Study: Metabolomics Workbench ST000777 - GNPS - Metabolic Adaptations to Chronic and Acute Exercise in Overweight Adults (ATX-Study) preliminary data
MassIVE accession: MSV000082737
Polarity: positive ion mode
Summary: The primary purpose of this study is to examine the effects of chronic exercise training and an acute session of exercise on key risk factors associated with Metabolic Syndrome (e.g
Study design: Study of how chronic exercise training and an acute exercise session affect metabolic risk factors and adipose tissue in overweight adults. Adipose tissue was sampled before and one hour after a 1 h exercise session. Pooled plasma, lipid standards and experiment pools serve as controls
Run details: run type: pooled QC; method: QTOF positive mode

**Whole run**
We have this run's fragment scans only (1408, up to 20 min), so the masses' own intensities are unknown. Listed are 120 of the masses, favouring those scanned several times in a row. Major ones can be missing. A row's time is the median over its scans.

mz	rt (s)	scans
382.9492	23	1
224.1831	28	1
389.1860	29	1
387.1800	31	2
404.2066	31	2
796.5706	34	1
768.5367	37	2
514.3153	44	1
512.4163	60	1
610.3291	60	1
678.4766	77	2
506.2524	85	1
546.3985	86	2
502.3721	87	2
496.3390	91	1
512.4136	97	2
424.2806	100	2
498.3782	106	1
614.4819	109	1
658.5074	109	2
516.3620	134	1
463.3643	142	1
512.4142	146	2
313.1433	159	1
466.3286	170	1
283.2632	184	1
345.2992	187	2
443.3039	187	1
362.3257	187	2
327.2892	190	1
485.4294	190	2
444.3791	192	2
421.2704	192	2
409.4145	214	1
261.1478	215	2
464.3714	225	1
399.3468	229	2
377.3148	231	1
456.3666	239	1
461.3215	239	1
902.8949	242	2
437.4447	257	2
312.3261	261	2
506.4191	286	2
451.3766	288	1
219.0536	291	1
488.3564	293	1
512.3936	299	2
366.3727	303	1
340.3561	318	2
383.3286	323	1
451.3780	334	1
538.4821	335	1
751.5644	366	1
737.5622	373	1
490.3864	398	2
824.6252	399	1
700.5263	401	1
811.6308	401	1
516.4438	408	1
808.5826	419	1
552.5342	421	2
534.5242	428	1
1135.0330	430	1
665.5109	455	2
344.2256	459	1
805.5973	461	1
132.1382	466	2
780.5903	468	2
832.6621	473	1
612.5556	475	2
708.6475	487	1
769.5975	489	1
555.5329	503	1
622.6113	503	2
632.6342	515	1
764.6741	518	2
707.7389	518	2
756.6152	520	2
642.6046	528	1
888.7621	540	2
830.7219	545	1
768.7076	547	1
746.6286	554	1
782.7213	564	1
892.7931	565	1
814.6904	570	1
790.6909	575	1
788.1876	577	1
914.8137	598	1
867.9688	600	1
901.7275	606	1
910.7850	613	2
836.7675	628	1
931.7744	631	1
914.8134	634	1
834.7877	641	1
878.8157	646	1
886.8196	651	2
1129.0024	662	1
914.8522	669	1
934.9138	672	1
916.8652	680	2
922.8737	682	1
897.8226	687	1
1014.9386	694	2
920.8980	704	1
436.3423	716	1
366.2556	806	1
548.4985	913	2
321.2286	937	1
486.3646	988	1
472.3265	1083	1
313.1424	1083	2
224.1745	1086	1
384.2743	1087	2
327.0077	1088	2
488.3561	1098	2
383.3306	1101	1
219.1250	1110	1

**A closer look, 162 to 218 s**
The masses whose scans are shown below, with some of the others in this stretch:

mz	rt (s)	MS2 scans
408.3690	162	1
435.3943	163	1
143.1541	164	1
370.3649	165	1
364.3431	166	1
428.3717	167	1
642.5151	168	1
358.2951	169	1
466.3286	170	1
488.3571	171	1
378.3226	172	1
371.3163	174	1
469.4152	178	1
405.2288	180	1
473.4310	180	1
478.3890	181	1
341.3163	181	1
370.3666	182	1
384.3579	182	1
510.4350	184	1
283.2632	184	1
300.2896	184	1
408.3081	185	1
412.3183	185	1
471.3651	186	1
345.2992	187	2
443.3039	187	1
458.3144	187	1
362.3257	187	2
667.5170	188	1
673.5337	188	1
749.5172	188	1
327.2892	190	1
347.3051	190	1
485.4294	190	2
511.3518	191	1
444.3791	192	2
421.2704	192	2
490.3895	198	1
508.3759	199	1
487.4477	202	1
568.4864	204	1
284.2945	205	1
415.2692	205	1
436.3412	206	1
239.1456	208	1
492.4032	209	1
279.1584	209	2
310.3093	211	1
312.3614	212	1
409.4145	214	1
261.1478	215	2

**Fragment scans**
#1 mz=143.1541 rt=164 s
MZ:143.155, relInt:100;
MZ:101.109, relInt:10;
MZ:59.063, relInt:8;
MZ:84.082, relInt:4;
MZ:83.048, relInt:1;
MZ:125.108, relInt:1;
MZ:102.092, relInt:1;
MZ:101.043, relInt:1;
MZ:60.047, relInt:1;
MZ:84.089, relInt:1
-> Ion formula probably C8H19N2+. This spectrum alone may not be enough to confirm it.

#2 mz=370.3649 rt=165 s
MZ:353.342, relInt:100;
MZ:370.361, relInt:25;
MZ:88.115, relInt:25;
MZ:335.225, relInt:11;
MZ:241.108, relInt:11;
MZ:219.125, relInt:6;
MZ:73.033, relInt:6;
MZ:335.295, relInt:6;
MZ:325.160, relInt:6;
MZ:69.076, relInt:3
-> Tentative formulas, best first: C23H48NO2+ 0.52. Top candidate: [M+H]+ of C23H47NO2. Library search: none.

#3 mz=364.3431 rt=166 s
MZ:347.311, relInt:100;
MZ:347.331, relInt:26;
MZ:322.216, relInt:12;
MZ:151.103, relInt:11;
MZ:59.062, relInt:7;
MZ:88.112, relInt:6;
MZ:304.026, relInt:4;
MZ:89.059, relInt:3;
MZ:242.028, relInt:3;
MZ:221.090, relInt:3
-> Low-mass fragments fit 88.112 C5H14N+, 59.062 C2H7N2+. No formula scored well. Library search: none.

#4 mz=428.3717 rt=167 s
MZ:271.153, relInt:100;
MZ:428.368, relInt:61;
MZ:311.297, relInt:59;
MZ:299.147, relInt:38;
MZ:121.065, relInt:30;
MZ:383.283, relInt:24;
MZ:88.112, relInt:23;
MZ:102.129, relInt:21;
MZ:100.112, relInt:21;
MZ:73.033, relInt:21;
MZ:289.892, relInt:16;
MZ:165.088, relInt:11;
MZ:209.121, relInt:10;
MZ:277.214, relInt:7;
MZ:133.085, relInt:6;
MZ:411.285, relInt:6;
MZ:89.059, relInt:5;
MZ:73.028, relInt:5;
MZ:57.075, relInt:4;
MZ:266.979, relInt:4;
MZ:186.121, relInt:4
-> Ion formula probably C25H50NO4+.

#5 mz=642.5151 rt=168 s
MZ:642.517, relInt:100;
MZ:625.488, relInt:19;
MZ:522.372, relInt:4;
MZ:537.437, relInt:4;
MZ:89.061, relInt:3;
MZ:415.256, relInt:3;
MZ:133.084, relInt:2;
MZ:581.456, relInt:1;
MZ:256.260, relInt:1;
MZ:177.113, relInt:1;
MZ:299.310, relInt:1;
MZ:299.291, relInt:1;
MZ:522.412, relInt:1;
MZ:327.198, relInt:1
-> [M+NH4]+ of C33H68O10; a weak lead is CCCCCCCCCCCCCCCOCCOCCOCCOCCOCCOCCOCCOCCOCCO or something close to it. Confidence 0.55. Class: Organooxygen compounds. A better scan would help confirm this.
Annotated peaks: 89.061 = C4H9O2+; 177.113 = C8H17O4+; 415.256 = C18H39O10+; 537.437 = C29H61O8+; 625.488 = C33H69O10+ loss of NH3; 642.517 = C33H72NO10+ precursor

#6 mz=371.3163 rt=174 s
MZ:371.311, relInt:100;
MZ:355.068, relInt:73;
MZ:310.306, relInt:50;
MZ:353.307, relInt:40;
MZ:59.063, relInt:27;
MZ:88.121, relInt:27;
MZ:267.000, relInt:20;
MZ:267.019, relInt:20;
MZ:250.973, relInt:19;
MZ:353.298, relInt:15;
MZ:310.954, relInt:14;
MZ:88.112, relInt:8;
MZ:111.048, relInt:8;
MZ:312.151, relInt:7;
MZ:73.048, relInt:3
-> Precursor loses H2O to 353.307. Low-mass fragments fit 88.112 C5H14N+. No formula scored well. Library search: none.

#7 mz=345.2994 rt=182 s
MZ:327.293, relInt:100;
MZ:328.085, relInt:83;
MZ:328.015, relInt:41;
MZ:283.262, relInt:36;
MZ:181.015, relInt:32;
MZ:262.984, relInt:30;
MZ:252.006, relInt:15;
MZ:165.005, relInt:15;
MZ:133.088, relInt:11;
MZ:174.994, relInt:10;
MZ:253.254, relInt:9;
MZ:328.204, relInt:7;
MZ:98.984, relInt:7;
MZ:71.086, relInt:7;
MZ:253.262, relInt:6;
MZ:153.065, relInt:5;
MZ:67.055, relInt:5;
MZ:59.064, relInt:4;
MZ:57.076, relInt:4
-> Ion formula probably C20H41O4+. A better scan would help confirm this.

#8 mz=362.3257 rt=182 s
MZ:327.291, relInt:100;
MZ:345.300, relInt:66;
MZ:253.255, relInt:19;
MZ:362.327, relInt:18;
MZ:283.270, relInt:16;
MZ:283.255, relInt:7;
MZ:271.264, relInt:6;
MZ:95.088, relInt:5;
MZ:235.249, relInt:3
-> Ion formula probably C20H44NO4+. This ion alone may not settle the call. Confidence 0.88.
Annotated peaks: 271.264 = C17H35O2+ loss of C3H9NO2; 327.291 = C20H39O3+ loss of H2O + NH3; 345.300 = C20H41O4+ loss of NH3; 362.327 = C20H44NO4+ precursor

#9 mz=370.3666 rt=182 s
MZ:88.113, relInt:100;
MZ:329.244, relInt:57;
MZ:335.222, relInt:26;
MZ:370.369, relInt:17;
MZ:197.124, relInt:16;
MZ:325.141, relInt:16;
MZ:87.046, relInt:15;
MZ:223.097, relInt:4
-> Ion formula probably C23H48NO2+.

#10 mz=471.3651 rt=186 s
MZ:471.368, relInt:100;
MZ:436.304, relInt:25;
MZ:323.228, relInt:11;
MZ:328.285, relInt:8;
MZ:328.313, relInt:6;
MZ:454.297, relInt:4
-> The ion is C25H52NaO6+. This ion alone may not settle the call.

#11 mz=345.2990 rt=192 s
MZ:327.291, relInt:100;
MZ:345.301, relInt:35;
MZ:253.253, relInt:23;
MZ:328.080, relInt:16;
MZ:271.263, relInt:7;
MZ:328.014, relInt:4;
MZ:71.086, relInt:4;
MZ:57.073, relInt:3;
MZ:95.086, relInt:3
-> C20H41O4+; most likely C20H40O4 as [M+H]+. No structure assigned. A better scan would help confirm this. Confidence 0.84.
Annotated peaks: 253.253 = C17H33O+ loss of C3H8O3; 271.263 = C17H35O2+ loss of C3H6O2; 327.291 = C20H39O3+ loss of H2O; 345.301 = C20H41O4+ precursor

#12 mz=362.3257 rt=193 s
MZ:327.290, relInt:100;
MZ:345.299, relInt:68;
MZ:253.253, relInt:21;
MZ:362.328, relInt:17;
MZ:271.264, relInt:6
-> Elutes with scan 11, and the two masses fit one molecule, C20H40O4, as [M+H]+ there and [M+NH4]+ here. Probably MG 17:0, C20H40O4, as [M+NH4]+. Confidence 0.83.
Annotated peaks: 253.253 = C17H33O+; 271.264 = C17H35O2+ loss of C3H9NO2; 327.290 = C20H39O3+ loss of H2O + NH3; 345.299 = C20H41O4+ loss of NH3; 362.328 = C20H44NO4+ precursor

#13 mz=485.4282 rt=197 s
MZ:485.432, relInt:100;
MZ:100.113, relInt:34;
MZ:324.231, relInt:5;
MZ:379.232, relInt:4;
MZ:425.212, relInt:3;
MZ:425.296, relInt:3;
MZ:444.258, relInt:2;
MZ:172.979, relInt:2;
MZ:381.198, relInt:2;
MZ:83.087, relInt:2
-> Low-mass fragments fit 100.113 C6H14N+. Tentative formulas, best first: C28H57N2O4+ 0.19. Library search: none.

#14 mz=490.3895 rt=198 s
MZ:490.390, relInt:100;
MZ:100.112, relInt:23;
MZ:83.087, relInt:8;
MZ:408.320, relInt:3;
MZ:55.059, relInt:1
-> C30H52NO4+; most likely C30H51NO4 as [M+H]+. No structure assigned. A better scan would help confirm this. Confidence 0.77.
Annotated peaks: 100.112 = C6H14N+; 490.390 = C30H52NO4+ precursor

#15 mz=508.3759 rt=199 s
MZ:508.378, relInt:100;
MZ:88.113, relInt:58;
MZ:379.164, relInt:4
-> Ion formula probably C28H55KNO4+. This ion alone may not settle the call.

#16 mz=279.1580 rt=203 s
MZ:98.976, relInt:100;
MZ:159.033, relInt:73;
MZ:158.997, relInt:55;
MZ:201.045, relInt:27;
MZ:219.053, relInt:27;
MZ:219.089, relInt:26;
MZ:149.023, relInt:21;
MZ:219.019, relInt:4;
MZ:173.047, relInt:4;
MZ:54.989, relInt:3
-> Reads as calcium adduct ion (CaC10H27N2O4+). Confidence 0.73.

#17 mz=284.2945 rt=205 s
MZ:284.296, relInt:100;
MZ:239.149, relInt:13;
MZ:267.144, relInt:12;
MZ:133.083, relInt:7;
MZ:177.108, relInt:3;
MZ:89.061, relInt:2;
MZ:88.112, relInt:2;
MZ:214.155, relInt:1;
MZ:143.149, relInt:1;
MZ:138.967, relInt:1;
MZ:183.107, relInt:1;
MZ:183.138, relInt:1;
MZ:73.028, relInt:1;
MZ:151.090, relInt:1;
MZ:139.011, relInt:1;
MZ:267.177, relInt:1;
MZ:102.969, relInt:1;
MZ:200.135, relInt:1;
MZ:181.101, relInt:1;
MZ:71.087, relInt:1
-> Ion formula probably C18H38NO+.

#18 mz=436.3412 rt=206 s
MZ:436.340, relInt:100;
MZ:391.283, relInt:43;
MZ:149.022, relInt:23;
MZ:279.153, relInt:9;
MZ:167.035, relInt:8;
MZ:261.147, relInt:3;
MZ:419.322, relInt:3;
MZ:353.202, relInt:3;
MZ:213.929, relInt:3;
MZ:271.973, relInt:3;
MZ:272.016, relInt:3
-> [M+NH4]+ of C26H42O4; a weak lead is Diisononyl phthalate, CC(C)CCCCCCOC(=O)c1ccccc1C(=O)OCCCCCCC(C)C or something close to it. Confidence 0.52. Class: Benzene and substituted derivatives. A better scan would help confirm this.
Possible structures for C26H42O4 [M+NH4]+ (probability): 0.37 Diisononyl phthalate, CC(C)CCCCCCOC(=O)c1ccccc1C(=O)OCCCCCCC(C)C; 0.06 Dinonyl phthalate, CCCCCCCCCOC(=O)c1ccccc1C(=O)OCCCCCCCCC; 0.04 Di(2,6-dimethyl-4-heptyl) phthalate, CC(C)CC(CC(C)C)OC(=O)c1ccccc1C(=O)OC(CC(C)C)CC(C)C; 0.04 Octyl decyl phthalate, CCCCCCCCCCOC(=O)c1ccccc1C(=O)OCCCCCCCC; 0.03 2-octadecoxycarbonylbenzoic acid, CCCCCCCCCCCCCCCCCCOC(=O)c1ccccc1C(=O)O; 0.46 other
Annotated peaks: 149.022 = C8H5O3+; 391.283 = C24H39O4+ loss of C2H7N; 436.340 = C26H46NO4+ precursor

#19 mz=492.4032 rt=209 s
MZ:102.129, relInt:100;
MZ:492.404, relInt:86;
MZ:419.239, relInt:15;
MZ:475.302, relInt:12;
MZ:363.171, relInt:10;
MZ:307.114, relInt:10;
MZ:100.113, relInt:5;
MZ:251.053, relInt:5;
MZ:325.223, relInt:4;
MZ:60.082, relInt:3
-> Ion formula probably C28H55NNaO4+. This ion alone may not settle the call. Confidence 0.85.
Annotated peaks: 100.113 = C6H14N+; 102.129 = C6H16N+; 492.404 = C28H55NNaO4+ precursor

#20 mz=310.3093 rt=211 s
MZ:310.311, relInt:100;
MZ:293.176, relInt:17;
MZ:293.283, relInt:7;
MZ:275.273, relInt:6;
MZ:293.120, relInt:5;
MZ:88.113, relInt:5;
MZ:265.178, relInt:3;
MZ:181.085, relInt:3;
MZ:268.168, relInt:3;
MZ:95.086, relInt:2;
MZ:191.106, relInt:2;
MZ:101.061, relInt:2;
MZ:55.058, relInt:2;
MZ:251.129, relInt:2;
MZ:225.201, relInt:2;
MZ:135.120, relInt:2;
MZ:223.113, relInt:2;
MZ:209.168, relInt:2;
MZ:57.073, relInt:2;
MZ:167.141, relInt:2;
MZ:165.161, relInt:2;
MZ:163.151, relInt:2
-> Ion formula probably C20H40NO+.

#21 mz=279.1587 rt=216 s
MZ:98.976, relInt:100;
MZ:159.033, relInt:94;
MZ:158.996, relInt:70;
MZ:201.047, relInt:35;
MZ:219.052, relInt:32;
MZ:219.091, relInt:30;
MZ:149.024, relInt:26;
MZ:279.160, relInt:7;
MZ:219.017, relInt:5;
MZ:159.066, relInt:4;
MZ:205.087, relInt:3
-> Reads as calcium adduct ion (CaC10H27N2O4+). Confidence 0.73.

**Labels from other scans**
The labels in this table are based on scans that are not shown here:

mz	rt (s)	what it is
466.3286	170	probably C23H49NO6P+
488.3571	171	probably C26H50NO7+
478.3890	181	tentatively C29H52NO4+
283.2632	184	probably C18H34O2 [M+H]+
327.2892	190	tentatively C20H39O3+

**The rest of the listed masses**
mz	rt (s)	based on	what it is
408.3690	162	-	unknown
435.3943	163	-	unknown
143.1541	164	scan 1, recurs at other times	tentatively C8H19N2+ (perhaps background, or a peak's tail)
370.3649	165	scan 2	unknown
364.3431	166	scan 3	unknown
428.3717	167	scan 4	tentatively C25H50NO4+
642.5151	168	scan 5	tentatively CCCCCCCCCCCCCCCOCCOCCOCCOCCOCCOCCOCCOCCOCCO or an isomer, C33H68O10 [M+NH4]+, usually a lab contaminant
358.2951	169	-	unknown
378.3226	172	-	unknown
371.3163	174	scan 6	unknown
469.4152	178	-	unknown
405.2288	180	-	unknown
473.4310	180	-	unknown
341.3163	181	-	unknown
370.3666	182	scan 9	tentatively C23H48NO2+
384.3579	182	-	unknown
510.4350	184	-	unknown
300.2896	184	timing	probably [M+NH4]+ of the molecule that gives 283.2632 (C18H34O2)
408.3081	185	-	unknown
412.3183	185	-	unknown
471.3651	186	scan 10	probably C25H52NaO6+
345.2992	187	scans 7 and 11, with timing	probably [M+H]+ of the molecule that gives 362.3257 (likely MG 17:0)
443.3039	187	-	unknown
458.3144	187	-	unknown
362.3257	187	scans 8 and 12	likely MG 17:0, C20H40O4 [M+NH4]+
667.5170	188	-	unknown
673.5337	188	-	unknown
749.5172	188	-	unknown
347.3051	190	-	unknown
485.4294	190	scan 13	unknown
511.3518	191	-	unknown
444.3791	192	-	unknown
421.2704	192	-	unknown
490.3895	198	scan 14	probably C30H51NO4 [M+H]+
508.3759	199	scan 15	tentatively C28H55KNO4+
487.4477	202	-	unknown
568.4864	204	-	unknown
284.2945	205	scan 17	tentatively C18H38NO+
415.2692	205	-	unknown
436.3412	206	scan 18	tentatively Diisononyl phthalate or an isomer, C26H42O4 [M+NH4]+, usually a lab contaminant
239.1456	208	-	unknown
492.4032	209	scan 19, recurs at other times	tentatively C28H55NNaO4+ (perhaps background, or a peak's tail)
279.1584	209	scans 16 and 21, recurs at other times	probably a calcium adduct ion (perhaps background, or a peak's tail)
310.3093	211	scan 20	tentatively C20H40NO+
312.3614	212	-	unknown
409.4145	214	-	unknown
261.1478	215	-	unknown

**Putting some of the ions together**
- At 184 s, 2 masses probably come from one molecule, C18H34O2: 283.2632 [M+H]+ and 300.2896 [M+NH4]+.
- At 187 s, 2 masses probably come from one molecule, likely MG 17:0 (C20H40O4): 362.3257 [M+NH4]+ and 345.2992 [M+H]+.